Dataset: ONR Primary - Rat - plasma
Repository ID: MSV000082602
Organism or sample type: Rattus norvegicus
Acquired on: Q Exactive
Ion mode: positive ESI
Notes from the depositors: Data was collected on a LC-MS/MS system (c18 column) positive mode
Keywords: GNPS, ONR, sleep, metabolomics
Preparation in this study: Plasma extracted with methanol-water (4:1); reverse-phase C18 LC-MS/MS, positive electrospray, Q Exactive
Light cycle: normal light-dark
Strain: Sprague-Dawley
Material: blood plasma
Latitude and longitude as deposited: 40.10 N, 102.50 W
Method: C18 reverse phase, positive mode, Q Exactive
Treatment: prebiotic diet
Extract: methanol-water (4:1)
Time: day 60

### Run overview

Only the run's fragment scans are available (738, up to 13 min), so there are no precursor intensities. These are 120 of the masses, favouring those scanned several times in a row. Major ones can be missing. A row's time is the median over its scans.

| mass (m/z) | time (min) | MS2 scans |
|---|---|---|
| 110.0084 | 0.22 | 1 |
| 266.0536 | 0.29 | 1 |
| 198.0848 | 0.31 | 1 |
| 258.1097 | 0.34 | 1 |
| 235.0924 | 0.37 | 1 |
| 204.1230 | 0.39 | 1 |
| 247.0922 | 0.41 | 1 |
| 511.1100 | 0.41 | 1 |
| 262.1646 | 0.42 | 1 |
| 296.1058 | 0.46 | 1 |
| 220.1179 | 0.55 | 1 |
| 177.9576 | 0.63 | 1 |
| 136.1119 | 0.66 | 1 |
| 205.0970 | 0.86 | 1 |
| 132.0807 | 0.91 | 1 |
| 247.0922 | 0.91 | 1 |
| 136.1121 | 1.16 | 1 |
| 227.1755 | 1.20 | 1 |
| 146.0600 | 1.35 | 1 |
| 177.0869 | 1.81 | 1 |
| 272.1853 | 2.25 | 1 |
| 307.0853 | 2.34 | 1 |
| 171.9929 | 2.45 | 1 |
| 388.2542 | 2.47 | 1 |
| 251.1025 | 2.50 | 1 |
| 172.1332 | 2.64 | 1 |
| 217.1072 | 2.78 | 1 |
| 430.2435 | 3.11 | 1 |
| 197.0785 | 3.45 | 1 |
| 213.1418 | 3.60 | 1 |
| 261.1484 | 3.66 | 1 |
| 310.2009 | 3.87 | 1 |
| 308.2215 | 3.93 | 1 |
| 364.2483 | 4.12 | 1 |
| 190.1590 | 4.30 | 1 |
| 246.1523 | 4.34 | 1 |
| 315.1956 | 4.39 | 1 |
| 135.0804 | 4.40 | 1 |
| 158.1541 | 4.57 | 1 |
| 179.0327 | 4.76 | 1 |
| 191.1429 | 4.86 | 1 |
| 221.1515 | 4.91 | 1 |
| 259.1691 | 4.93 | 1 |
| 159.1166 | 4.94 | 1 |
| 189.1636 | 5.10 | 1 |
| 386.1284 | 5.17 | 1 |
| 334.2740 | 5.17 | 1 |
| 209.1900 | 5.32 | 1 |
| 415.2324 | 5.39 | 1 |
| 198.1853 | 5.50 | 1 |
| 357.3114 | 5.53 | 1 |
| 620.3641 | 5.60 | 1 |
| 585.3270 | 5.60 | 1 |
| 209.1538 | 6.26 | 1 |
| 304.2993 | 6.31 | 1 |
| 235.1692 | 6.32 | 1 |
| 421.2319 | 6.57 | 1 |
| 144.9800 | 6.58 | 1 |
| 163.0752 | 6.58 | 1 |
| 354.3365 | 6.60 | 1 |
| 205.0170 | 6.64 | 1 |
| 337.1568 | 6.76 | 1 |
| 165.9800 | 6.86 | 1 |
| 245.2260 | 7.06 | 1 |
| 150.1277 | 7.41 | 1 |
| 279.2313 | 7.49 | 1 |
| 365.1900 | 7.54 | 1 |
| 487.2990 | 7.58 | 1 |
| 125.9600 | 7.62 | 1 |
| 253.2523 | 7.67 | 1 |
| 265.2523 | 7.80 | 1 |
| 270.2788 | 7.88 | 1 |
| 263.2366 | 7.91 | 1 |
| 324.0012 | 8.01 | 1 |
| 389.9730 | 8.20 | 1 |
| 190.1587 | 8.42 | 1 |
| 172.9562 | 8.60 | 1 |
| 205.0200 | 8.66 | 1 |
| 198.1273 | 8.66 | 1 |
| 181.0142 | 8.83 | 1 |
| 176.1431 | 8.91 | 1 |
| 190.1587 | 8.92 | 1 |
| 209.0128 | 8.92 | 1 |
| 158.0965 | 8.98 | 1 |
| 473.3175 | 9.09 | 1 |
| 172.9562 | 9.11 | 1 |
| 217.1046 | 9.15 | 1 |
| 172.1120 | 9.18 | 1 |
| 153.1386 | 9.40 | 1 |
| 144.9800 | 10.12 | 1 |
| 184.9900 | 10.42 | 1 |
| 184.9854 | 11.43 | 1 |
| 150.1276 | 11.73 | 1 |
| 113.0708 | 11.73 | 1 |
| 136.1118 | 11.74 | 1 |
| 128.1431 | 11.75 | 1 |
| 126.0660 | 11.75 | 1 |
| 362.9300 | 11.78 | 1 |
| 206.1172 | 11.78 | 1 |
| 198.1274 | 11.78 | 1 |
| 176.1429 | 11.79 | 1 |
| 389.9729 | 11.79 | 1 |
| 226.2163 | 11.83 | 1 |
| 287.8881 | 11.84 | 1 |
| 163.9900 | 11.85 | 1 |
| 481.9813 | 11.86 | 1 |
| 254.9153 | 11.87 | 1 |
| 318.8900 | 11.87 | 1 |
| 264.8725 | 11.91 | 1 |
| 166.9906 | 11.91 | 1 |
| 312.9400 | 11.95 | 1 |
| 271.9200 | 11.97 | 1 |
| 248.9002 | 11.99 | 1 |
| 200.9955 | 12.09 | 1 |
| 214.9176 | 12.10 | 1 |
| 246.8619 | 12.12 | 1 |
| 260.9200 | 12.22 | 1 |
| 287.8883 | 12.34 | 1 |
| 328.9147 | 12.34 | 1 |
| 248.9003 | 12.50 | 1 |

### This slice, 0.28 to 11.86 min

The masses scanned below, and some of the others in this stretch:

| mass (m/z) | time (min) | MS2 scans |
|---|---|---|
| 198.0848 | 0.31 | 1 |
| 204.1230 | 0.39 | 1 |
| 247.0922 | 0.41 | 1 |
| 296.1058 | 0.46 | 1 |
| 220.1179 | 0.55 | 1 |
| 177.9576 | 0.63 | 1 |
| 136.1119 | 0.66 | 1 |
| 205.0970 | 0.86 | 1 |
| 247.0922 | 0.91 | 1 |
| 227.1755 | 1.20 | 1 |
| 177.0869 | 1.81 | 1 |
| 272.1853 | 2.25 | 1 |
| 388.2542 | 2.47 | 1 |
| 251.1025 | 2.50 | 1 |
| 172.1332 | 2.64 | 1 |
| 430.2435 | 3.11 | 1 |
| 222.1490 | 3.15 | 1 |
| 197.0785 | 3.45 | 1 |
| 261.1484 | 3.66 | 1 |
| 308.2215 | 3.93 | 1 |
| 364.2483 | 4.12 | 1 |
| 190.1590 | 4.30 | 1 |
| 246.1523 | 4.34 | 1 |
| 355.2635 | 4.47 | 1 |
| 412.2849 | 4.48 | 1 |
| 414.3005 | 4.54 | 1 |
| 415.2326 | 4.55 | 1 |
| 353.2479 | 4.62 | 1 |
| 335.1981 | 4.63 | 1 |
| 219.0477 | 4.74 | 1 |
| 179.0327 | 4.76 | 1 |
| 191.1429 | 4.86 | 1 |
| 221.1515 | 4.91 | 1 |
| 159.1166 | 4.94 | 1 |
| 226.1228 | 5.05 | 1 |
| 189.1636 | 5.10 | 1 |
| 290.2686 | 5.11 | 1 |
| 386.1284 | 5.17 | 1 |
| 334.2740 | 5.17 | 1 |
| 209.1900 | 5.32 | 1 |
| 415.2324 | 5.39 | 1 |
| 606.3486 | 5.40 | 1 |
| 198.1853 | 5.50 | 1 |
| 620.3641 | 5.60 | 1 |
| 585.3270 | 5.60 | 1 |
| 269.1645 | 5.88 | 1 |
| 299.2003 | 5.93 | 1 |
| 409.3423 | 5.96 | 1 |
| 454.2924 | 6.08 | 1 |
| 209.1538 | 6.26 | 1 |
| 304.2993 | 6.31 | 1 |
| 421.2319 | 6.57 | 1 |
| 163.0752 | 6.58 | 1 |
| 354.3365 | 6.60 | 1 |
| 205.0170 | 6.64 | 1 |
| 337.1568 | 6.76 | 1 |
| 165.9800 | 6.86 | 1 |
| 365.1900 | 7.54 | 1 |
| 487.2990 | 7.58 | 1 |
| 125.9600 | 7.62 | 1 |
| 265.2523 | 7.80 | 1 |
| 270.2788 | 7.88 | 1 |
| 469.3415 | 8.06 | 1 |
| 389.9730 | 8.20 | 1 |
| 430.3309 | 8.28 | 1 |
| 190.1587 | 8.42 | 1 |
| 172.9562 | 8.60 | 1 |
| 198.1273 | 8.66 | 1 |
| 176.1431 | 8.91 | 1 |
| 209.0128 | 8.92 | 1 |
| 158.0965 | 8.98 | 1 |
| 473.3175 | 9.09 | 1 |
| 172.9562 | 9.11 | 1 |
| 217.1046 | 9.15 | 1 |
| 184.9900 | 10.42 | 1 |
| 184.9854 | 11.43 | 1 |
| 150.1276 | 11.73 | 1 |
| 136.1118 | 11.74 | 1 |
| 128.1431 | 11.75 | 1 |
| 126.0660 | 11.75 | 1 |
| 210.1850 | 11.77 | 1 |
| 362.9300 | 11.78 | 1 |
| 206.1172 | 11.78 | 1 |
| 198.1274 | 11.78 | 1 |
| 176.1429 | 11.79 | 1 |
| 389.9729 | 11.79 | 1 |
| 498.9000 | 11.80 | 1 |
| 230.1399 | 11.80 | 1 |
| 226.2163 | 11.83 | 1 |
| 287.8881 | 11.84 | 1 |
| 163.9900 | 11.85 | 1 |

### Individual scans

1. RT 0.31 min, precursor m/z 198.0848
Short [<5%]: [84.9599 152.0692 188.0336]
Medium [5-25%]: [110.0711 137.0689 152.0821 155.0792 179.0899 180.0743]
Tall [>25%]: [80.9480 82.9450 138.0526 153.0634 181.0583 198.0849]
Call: [M+Na]+ of C6H13N3O3: Citrulline, NC(=O)NCCCC(N)C(=O)O. Likely class: Carboxylic acids and derivatives.
Chance of each structure for C6H13N3O3 [M+Na]+:
Citrulline, NC(=O)NCCCC(N)C(=O)O 0.95
none of these 0.05
Fragment ions:
198.0849: C6H13N3NaO3+ precursor
181.0583: C6H10N2NaO3+ (NH3 lost)
180.0743: C6H11N3NaO2+ (H2O lost)
155.0792: C5H12N2NaO2+ (HNCO lost)
153.0634: C5H10N2NaO2+ (CH3NO lost)
138.0526: C5H9NNaO2+ (CH4N2O lost)
137.0689: C5H10N2NaO+ (CH3NO2 lost)
110.0711: C5H8N3+

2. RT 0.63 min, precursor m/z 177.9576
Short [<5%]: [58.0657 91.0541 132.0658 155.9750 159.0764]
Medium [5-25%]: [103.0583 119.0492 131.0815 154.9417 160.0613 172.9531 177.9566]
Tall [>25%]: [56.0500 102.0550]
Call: No confident match or formula.

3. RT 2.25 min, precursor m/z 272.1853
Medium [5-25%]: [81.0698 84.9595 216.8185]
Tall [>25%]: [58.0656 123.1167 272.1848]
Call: Best ion formula, uncertain: C14H26NO4+.
Chance of each structure for C14H25NO4 [M+H]+:
CC1(C)CC(OC(=O)CCCC(=O)O)CC(C)(C)N1 0.22
COC(=O)CCC(=O)OC1CC(C)(C)NC(C)(C)C1 0.11
CC(CC(=O)OC1CC(C)(C)NC(C)(C)C1)C(=O)O 0.10
none of these 0.57
Fragment ions:
272.1848: C14H26NO4+ precursor
123.1167: C9H15+
81.0698: C6H9+
58.0656: C3H8N+

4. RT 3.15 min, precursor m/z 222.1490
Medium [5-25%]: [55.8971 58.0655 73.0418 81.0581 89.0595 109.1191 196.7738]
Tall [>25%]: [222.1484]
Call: Best ion formula, uncertain: C13H20NO2+.

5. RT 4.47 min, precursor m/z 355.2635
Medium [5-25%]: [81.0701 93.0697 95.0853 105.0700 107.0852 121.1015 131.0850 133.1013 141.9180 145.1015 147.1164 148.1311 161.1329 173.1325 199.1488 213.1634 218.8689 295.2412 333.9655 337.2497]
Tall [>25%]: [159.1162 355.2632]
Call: Ion formula C24H35O2+; adduct and structure open. Likely class: Steroids and steroid derivatives.
Fragment ions:
355.2632: C24H35O2+ precursor
295.2412: C22H31+ (C2H4O2 lost)
213.1634: C16H21+
199.1488: C15H19+
173.1325: C13H17+
161.1329: C12H17+
159.1162: C12H15+
147.1164: C11H15+
145.1015: C11H13+
133.1013: C10H13+
131.0850: C10H11+
121.1015: C9H13+
107.0852: C8H11+
105.0700: C8H9+
95.0853: C7H11+
93.0697: C7H9+
81.0701: C6H9+

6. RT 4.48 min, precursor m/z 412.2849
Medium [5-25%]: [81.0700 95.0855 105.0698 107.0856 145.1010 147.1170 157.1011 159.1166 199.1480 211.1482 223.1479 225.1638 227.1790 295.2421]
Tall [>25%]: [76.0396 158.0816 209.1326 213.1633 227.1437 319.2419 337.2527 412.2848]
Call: Ion formula C26H38NO3+; adduct and structure open. Likely class: Steroids and steroid derivatives.
Fragment ions:
412.2848: C26H38NO3+ precursor
337.2527: C24H33O+ (C2H5NO2 lost)
319.2419: C24H31+ (C2H7NO3 lost)
295.2421: C22H31+
227.1790: C17H23+
227.1437: C16H19O+
225.1638: C17H21+
223.1479: C17H19+
213.1633: C16H21+
211.1482: C16H19+
209.1326: C16H17+
199.1480: C15H19+
159.1166: C12H15+
158.0816: C7H12NO3+
157.1011: C12H13+
147.1170: C11H15+
145.1010: C11H13+
107.0856: C8H11+
105.0698: C8H9+
95.0855: C7H11+
81.0700: C6H9+
76.0396: C2H6NO2+

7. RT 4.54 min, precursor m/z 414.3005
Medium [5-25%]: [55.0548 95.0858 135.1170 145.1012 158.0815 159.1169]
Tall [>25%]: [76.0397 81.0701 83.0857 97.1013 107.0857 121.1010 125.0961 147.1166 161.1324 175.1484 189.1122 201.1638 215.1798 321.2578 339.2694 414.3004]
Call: Best ion formula, uncertain: C26H40NO3+.
Fragment ions:
414.3004: C26H40NO3+ precursor
339.2694: C24H35O+ (C2H5NO2 lost)
321.2578: C24H33+ (C2H7NO3 lost)
215.1798: C16H23+
201.1638: C15H21+
175.1484: C13H19+
161.1324: C12H17+
159.1169: C12H15+
158.0815: C7H12NO3+
147.1166: C11H15+
145.1012: C11H13+
135.1170: C10H15+
125.0961: C8H13O+
121.1010: C9H13+
107.0857: C8H11+
97.1013: C7H13+
95.0858: C7H11+
83.0857: C6H11+
81.0701: C6H9+
76.0397: C2H6NO2+
55.0548: C4H7+

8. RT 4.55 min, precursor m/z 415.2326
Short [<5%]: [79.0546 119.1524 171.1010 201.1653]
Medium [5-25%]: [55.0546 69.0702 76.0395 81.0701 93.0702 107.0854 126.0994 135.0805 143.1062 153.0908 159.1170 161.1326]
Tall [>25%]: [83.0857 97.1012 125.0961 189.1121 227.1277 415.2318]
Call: Ion formula C21H35O8+; adduct and structure open.
Fragment ions:
415.2318: C21H35O8+ precursor
227.1277: C12H19O4+
189.1121: C9H17O4+
171.1010: C9H15O3+
161.1326: C12H17+
159.1170: C12H15+
153.0908: C9H13O2+
143.1062: C8H15O2+
135.0805: C9H11O+
125.0961: C8H13O+
107.0854: C8H11+
97.1012: C7H13+
93.0702: C7H9+
83.0857: C6H11+
81.0701: C6H9+
79.0546: C6H7+
69.0702: C5H9+
55.0546: C4H7+

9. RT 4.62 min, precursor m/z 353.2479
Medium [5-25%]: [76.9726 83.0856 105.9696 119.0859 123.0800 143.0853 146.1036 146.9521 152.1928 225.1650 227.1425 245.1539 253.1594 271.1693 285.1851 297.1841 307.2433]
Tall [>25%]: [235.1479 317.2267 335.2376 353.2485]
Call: Best ion formula, uncertain: C24H33O2+.
Fragment ions:
353.2485: C24H33O2+ precursor
335.2376: C24H31O+ (H2O lost)
317.2267: C24H29+ (2 H2O lost)
297.1841: C20H25O2+ (C4H8 lost)
285.1851: C19H25O2+ (C5H8 lost)
271.1693: C18H23O2+ (C6H10 lost)
253.1594: C18H21O+
245.1539: C16H21O2+
235.1479: C18H19+
227.1425: C16H19O+
143.0853: C11H11+
123.0800: C8H11O+
119.0859: C9H11+
83.0856: C6H11+

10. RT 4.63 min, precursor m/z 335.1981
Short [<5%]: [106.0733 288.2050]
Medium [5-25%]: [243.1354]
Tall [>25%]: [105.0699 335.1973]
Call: C19H23N6+; most likely C19H22N6 as [M+H]+. No structure assigned.
Chance of each structure for C19H22N6 [M+H]+:
2-N,4-N-bis(2-phenylethyl)-1,3,5-triazine-2,4,6-triamine, Nc1nc(NCCc2ccccc2)nc(NCCc2ccccc2)n1 0.05
Cc1ccccc1CNc1nc(N)nc(NCc2ccccc2C)n1 (in silico) 0.05
Cc1ccc(CNc2nc(N)nc(NCc3ccc(C)cc3)n2)cc1 (in silico) 0.03
none of these 0.87
Fragment ions:
335.1973: C19H23N6+ precursor
243.1354: C12H15N6+ (C7H8 lost)
105.0699: C8H9+

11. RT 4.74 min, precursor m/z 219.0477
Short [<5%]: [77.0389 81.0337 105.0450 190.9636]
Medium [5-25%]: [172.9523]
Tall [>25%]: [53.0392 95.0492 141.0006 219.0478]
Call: Likely Diphenylsulfone, O=S(=O)(c1ccccc1)c1ccccc1 (C12H10O2S, [M+H]+). Likely class: Benzene and substituted derivatives.
Chance of each structure for C12H10O2S [M+H]+:
Diphenylsulfone, O=S(=O)(c1ccccc1)c1ccccc1 0.89
none of these 0.11
Fragment ions:
219.0478: C12H11O2S+ precursor
141.0006: C6H5O2S+ (*S(=O)(=O)c1ccccc1)
95.0492: C6H7O+
81.0337: C5H5O+
53.0392: C4H5+

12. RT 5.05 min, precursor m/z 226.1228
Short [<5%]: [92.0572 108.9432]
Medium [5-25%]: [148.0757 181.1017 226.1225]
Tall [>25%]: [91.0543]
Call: C15H16NO+; most likely C15H15NO as [M+H]+. No structure assigned.
Chance of each structure for C15H15NO [M+H]+:
N,N-dibenzylformamide, O=CN(Cc1ccccc1)Cc1ccccc1 0.35
N-Benzyl-2-phenylacetamide, O=C(Cc1ccccc1)NCc1ccccc1 0.12
none of these 0.53
Fragment ions:
226.1225: C15H16NO+ precursor
181.1017: C14H13+ (CH3NO lost)
148.0757: C9H10NO+ (C6H6 lost)
91.0543: C7H7+

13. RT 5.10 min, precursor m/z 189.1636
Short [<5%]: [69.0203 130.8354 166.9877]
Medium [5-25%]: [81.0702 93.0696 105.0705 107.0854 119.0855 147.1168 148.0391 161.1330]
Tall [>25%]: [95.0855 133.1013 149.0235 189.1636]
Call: Ion formula C14H21+; adduct and structure open.
Fragment ions:
189.1636: C14H21+ precursor
161.1330: C12H17+ (C2H4 lost)
147.1168: C11H15+ (C3H6 lost)
133.1013: C10H13+ (C4H8 lost)
119.0855: C9H11+ (C5H10 lost)
107.0854: C8H11+ (C6H10 lost)
105.0705: C8H9+ (C6H12 lost)
95.0855: C7H11+ (C7H10 lost)
93.0696: C7H9+ (C7H12 lost)
81.0702: C6H9+

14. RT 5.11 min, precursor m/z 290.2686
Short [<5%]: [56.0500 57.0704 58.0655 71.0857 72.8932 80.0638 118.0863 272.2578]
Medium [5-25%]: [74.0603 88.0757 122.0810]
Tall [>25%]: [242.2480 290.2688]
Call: C16H36NO3+; most likely C16H35NO3 as [M+H]+. No structure assigned. Likely class: Organonitrogen compounds.
Chance of each structure for C16H35NO3 [M+H]+:
N,N-bis(2-hydroxyethyl)dodecan-1-amine oxide, CCCCCCCCCCCC[N+]([O-])(CCO)CCO 0.49
none of these 0.51
Fragment ions:
290.2688: C16H36NO3+ precursor
272.2578: C16H34NO2+ (H2O lost)
242.2480: C15H32NO+ (CH4O2 lost)
122.0810: C4H12NO3+
118.0863: C5H12NO2+
88.0757: C4H10NO+
74.0603: C3H8NO+
71.0857: C5H11+
58.0655: C3H8N+
57.0704: C4H9+
56.0500: C3H6N+

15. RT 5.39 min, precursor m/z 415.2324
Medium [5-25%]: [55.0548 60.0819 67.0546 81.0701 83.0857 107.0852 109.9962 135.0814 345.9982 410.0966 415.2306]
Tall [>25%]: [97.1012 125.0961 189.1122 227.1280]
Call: Ion formula C21H35O8+; adduct and structure open.
Fragment ions:
415.2306: C21H35O8+ precursor
227.1280: C12H19O4+
189.1122: C9H17O4+
135.0814: C9H11O+
125.0961: C8H13O+
107.0852: C8H11+
97.1012: C7H13+
83.0857: C6H11+
81.0701: C6H9+
67.0546: C5H7+
55.0548: C4H7+

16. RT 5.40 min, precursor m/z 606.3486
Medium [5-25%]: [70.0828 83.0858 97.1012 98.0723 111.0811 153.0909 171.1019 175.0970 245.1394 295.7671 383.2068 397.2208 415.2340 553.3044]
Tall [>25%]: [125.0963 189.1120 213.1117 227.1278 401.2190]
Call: Best ion formula, uncertain: C29H52NO12+.
Fragment ions:
415.2340: C21H35O8+
397.2208: C21H33O7+
383.2068: C20H31O7+
227.1278: C12H19O4+
213.1117: C11H17O4+
189.1120: C9H17O4+
175.0970: C8H15O4+
171.1019: C9H15O3+
153.0909: C9H13O2+
125.0963: C8H13O+
111.0811: C7H11O+
97.1012: C7H13+
83.0858: C6H11+

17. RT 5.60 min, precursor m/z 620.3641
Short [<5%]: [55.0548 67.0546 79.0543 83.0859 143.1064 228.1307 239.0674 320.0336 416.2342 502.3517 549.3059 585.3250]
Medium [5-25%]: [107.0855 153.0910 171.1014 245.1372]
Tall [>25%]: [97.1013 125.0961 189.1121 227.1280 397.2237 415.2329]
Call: Best ion formula, uncertain: C30H54NO12+.
Fragment ions:
585.3250: C30H49O11+ (H2O + NH3 lost)
415.2329: C21H35O8+
227.1280: C12H19O4+
189.1121: C9H17O4+
171.1014: C9H15O3+
153.0910: C9H13O2+
125.0961: C8H13O+
107.0855: C8H11+
97.1013: C7H13+
83.0859: C6H11+
67.0546: C5H7+
55.0548: C4H7+

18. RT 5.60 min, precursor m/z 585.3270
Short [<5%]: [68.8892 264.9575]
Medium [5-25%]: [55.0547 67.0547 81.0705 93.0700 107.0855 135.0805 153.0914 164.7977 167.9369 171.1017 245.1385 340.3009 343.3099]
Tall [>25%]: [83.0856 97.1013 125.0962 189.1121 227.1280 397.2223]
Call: Best ion formula, uncertain: C30H49O11+.
Fragment ions:
397.2223: C21H33O7+
245.1385: C12H21O5+
227.1280: C12H19O4+
189.1121: C9H17O4+
171.1017: C9H15O3+
153.0914: C9H13O2+
135.0805: C9H11O+
125.0962: C8H13O+
107.0855: C8H11+
97.1013: C7H13+
93.0700: C7H9+
83.0856: C6H11+
81.0705: C6H9+
67.0547: C5H7+
55.0547: C4H7+

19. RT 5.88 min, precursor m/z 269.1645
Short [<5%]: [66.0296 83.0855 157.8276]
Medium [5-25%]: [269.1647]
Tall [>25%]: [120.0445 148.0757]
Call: [M+H]+ of C17H20N2O; probably 1,3-diethyldiphenylurea, CCN(C(=O)N(CC)c1ccccc1)c1ccccc1 or a near isomer. Likely class: Benzene and substituted derivatives.
Chance of each structure for C17H20N2O [M+H]+:
1,3-diethyldiphenylurea, CCN(C(=O)N(CC)c1ccccc1)c1ccccc1 0.44
4-(ethylamino)-N-(4-ethylphenyl)benzamide, CCNc1ccc(C(=O)Nc2ccc(CC)cc2)cc1 0.04
none of these 0.52
Fragment ions:
269.1647: C17H21N2O+ precursor
148.0757: C9H10NO+
120.0445: C7H6NO+

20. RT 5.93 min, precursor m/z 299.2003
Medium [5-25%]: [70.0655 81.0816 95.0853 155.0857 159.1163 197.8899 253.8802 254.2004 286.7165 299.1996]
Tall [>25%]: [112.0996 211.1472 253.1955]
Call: Ion formula C20H27O2+; adduct and structure open.
Chance of each structure:
CC(C)c1ccc2c(c1)CC1OC(=O)C3(C)CCCC2(C)C13 as [M+H]+ 0.13
CC(C)c1ccc2c(c1)CCC1C3(C)CCCC21C(=O)OC3 as [M+H]+ (in silico) 0.07
CC(C)c1ccc2c(c1)C(O)CC1C(C)(C(=O)O)CCCC21C as [M+H-H2O]+ 0.06
CC(C)c1ccc2c(c1)CC=C1C(C)(C(=O)O)CCCC12C as [M+H]+ 0.03
none of these 0.71
Fragment ions:
299.1996: C20H27O2+ precursor
253.1955: C19H25+ (CH2O2 lost)
211.1472: C16H19+ (C4H8O2 lost)
159.1163: C12H15+
155.0857: C12H11+
95.0853: C7H11+

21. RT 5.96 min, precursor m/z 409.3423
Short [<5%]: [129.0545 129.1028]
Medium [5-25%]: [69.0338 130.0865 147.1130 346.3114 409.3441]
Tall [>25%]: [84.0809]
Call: C24H45N2O3+; most likely C24H44N2O3 as [M+H]+. No structure assigned. Likely class: Carboxylic acids and derivatives.
Fragment ions:
409.3441: C24H45N2O3+ precursor
346.3114: C23H40NO+ (CH5NO2 lost)
147.1130: C6H15N2O2+
130.0865: C6H12NO2+
84.0809: C5H10N+
69.0338: C4H5O+

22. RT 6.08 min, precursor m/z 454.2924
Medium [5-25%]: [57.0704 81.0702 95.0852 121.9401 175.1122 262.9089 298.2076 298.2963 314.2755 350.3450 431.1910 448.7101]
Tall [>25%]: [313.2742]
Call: Fragments are those of a lysophosphatidylethanolamine. Mass fits LPE 16:0, C21H44NO7P, as [M+H]+. The spectrum gives chain length, not branching or attachment site.
Fragment ions:
313.2742: C19H37O3+
175.1122: C12H15O+
95.0852: C7H11+
81.0702: C6H9+
57.0704: C4H9+

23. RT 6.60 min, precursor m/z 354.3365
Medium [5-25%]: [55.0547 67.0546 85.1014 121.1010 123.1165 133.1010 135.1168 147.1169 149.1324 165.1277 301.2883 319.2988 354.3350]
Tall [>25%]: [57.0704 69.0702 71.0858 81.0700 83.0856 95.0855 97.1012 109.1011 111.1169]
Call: Ion formula C22H44NO2+; adduct and structure open. Likely class: Fatty Acyls.
Fragment ions:
354.3350: C22H44NO2+ precursor
319.2988: C22H39O+ (H2O + NH3 lost)
301.2883: C22H37+ (2 H2O + NH3 lost)
165.1277: C11H17O+
149.1324: C11H17+
147.1169: C11H15+
135.1168: C10H15+
133.1010: C10H13+
123.1165: C9H15+
121.1010: C9H13+
111.1169: C8H15+
109.1011: C8H13+
97.1012: C7H13+
95.0855: C7H11+
85.1014: C6H13+
83.0856: C6H11+
81.0700: C6H9+
71.0858: C5H11+
69.0702: C5H9+
67.0546: C5H7+
57.0704: C4H9+
55.0547: C4H7+

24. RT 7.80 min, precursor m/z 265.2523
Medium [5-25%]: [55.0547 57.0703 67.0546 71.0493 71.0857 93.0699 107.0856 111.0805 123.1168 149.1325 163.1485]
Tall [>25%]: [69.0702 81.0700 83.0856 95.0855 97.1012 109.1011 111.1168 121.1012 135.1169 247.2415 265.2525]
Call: Ion formula C18H33O+; adduct and structure open. Likely class: Fatty Acyls.
Fragment ions:
265.2525: C18H33O+ precursor
247.2415: C18H31+ (H2O lost)
163.1485: C12H19+
149.1325: C11H17+
135.1169: C10H15+
123.1168: C9H15+
121.1012: C9H13+
111.1168: C8H15+
111.0805: C7H11O+
109.1011: C8H13+
107.0856: C8H11+
97.1012: C7H13+
95.0855: C7H11+
93.0699: C7H9+
83.0856: C6H11+
81.0700: C6H9+
71.0857: C5H11+
71.0493: C4H7O+
69.0702: C5H9+
67.0546: C5H7+
57.0703: C4H9+
55.0547: C4H7+

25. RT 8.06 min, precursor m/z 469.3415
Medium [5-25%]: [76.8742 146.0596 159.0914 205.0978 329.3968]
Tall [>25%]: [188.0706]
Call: C29H45N2O3+; most likely C29H44N2O3 as [M+H]+. No structure assigned. Likely class: Carboxylic acids and derivatives.
Fragment ions:
205.0978: C11H13N2O2+
188.0706: C11H10NO2+
159.0914: C10H11N2+
146.0596: C9H8NO+

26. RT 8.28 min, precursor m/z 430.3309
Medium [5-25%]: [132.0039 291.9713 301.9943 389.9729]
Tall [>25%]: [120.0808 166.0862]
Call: Ion formula C27H44NO3+; adduct and structure open.
Fragment ions:
166.0862: C9H12NO2+
120.0808: C8H10N+

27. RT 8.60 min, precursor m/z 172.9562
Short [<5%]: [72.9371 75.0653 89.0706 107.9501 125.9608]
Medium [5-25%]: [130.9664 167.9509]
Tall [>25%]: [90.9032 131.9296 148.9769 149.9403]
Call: Reads as inorganic or metal-containing ion.

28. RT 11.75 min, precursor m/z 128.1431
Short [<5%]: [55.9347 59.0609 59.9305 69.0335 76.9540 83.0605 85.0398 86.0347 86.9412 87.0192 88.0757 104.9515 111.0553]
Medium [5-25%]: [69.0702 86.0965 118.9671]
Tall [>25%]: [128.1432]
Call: C8H18N+; most likely C8H17N as [M+H]+. No structure assigned.

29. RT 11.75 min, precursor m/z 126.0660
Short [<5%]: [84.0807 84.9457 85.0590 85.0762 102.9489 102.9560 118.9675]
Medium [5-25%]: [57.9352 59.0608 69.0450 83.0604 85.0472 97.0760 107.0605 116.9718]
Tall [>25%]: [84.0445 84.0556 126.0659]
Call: C5H8N3O+; most likely C5H7N3O as [M+H]+. No structure assigned.
Chance of each structure for C5H7N3O [M+H]+:
2-amino-4-hydroxy-6-methylpyrimidine, Cc1cc(O)nc(N)n1 0.43
none of these 0.57
Fragment ions:
126.0659: C5H8N3O+ precursor
84.0556: C3H6N3+ (C2H2O lost)
84.0445: C4H6NO+ (CH2N2 lost)
83.0604: C4H7N2+ (HNCO lost)
69.0450: C3H5N2+ (C2H3NO lost)
59.0608: C2H7N2+ (C3HNO lost)

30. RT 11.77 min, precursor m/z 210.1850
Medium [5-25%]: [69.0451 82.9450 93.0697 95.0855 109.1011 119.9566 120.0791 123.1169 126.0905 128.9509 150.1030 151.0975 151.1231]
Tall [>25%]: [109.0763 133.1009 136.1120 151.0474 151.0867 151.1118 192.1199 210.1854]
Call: Best ion formula, uncertain: C13H24NO+. The call may need more than this one scan.

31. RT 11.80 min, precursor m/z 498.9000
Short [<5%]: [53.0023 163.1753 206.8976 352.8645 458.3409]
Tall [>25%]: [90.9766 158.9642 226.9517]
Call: Reads as salt cluster ion.

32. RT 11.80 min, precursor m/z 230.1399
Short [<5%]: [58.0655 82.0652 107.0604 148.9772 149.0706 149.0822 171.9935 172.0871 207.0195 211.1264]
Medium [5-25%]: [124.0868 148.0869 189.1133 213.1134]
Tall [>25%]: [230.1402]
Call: Ion formula C12H16N5+; adduct and structure open. Likely class: Diazines.
Fragment ions:
230.1402: C12H16N5+ precursor
213.1134: C12H13N4+ (NH3 lost)
189.1133: C10H13N4+ (C2H3N lost)
172.0871: C10H10N3+ (C2H6N2 lost)
149.0822: C7H9N4+ (C5H7N lost)
148.0869: C8H10N3+ (C4H6N2 lost)
124.0868: C6H10N3+
107.0604: C6H7N2+
82.0652: C5H8N+
58.0655: C3H8N+

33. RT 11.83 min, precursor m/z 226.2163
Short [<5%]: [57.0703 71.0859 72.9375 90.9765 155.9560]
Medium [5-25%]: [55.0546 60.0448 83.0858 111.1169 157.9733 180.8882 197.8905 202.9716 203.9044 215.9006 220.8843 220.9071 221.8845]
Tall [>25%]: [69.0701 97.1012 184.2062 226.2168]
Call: Ion formula C14H28NO+; adduct and structure open.
Fragment ions:
226.2168: C14H28NO+ precursor
184.2062: C12H26N+ (C2H2O lost)
111.1169: C8H15+
97.1012: C7H13+
83.0858: C6H11+
71.0859: C5H11+
69.0701: C5H9+
60.0448: C2H6NO+
57.0703: C4H9+
55.0546: C4H7+

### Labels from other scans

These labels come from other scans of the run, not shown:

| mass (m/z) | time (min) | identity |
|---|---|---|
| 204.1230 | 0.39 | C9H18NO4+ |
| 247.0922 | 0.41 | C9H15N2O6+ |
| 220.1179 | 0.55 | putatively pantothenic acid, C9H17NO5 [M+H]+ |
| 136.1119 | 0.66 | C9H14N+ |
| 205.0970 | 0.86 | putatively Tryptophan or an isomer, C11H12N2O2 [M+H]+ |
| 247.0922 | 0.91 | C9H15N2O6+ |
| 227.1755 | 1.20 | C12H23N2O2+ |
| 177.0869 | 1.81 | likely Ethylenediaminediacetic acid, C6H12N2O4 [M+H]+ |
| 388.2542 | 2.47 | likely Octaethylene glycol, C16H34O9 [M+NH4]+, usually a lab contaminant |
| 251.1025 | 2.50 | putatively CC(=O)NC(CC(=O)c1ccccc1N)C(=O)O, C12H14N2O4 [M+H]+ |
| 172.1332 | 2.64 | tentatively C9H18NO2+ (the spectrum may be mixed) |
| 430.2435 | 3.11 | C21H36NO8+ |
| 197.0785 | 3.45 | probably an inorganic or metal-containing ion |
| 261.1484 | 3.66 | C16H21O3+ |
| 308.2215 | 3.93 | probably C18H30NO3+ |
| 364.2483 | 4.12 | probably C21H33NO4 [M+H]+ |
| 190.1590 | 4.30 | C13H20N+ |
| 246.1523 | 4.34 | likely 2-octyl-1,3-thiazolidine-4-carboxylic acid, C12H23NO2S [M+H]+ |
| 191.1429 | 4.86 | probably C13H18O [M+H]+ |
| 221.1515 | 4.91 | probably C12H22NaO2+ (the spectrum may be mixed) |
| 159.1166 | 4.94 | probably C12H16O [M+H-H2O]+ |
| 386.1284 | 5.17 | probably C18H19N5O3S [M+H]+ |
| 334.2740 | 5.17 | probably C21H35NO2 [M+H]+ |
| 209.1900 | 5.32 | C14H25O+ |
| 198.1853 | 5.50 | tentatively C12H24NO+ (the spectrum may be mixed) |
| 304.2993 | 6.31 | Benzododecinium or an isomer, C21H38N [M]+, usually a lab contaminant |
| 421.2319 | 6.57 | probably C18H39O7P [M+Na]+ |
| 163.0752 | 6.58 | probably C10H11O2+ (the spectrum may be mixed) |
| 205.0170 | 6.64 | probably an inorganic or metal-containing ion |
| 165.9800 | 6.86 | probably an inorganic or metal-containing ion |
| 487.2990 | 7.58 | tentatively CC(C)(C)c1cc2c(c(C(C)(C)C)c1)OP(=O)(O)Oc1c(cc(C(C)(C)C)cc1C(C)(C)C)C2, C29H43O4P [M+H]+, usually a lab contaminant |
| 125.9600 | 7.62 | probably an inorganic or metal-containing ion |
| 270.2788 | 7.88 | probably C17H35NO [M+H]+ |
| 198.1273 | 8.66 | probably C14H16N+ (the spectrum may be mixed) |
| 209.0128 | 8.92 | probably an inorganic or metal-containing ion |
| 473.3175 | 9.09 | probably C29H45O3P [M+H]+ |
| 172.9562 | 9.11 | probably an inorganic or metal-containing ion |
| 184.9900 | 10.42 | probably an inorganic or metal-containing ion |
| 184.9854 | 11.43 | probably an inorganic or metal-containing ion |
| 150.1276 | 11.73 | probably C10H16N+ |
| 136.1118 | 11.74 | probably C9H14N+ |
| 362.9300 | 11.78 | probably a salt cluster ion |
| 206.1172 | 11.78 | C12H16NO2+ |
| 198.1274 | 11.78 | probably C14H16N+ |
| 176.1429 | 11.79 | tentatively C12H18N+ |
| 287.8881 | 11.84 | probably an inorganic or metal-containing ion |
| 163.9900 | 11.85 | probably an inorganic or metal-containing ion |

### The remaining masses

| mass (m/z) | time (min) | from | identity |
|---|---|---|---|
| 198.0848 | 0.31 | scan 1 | Citrulline, C6H13N3O3 [M+Na]+ |
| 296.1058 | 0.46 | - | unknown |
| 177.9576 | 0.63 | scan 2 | unknown |
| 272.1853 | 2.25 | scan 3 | tentatively C14H26NO4+ |
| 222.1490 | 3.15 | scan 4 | tentatively C13H20NO2+ |
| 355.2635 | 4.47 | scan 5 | C24H35O2+ |
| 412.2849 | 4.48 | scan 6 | C26H38NO3+ |
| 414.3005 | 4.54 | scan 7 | tentatively C26H40NO3+ |
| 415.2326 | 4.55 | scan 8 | C21H35O8+ |
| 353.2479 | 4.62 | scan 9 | tentatively C24H33O2+ |
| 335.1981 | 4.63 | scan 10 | probably C19H22N6 [M+H]+ |
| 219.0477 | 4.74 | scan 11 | likely Diphenylsulfone, C12H10O2S [M+H]+, usually a lab contaminant |
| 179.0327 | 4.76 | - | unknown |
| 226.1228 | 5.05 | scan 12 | probably C15H15NO [M+H]+ |
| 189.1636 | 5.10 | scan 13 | C14H21+ |
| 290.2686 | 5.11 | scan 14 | probably C16H35NO3 [M+H]+ |
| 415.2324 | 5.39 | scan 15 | C21H35O8+ |
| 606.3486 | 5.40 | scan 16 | tentatively C29H52NO12+ |
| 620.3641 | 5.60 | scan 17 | tentatively C30H54NO12+ |
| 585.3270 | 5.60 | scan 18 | tentatively C30H49O11+ |
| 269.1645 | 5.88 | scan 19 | likely 1,3-diethyldiphenylurea or an isomer, C17H20N2O [M+H]+, usually a lab contaminant |
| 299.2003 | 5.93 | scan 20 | C20H27O2+ |
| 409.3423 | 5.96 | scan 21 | probably C24H44N2O3 [M+H]+ |
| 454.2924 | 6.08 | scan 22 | LPE 16:0, C21H44NO7P [M+H]+ |
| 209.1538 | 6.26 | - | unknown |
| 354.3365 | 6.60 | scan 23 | C22H44NO2+ |
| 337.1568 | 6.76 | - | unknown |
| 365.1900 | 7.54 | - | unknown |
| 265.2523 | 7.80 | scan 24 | C18H33O+ |
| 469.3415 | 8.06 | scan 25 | probably C29H44N2O3 [M+H]+ |
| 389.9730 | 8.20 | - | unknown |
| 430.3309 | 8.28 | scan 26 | C27H44NO3+ |
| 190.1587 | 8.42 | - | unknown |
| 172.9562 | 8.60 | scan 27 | probably an inorganic or metal-containing ion |
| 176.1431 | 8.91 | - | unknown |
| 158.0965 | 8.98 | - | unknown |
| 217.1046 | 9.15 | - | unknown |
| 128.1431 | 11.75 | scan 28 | probably C8H17N [M+H]+ |
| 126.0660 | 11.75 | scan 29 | probably C5H7N3O [M+H]+ |
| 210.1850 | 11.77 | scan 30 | tentatively C13H24NO+ |
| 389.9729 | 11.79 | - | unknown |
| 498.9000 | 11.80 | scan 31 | probably a salt cluster ion |
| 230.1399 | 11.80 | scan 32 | C12H16N5+ |
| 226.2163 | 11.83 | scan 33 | C14H28NO+ |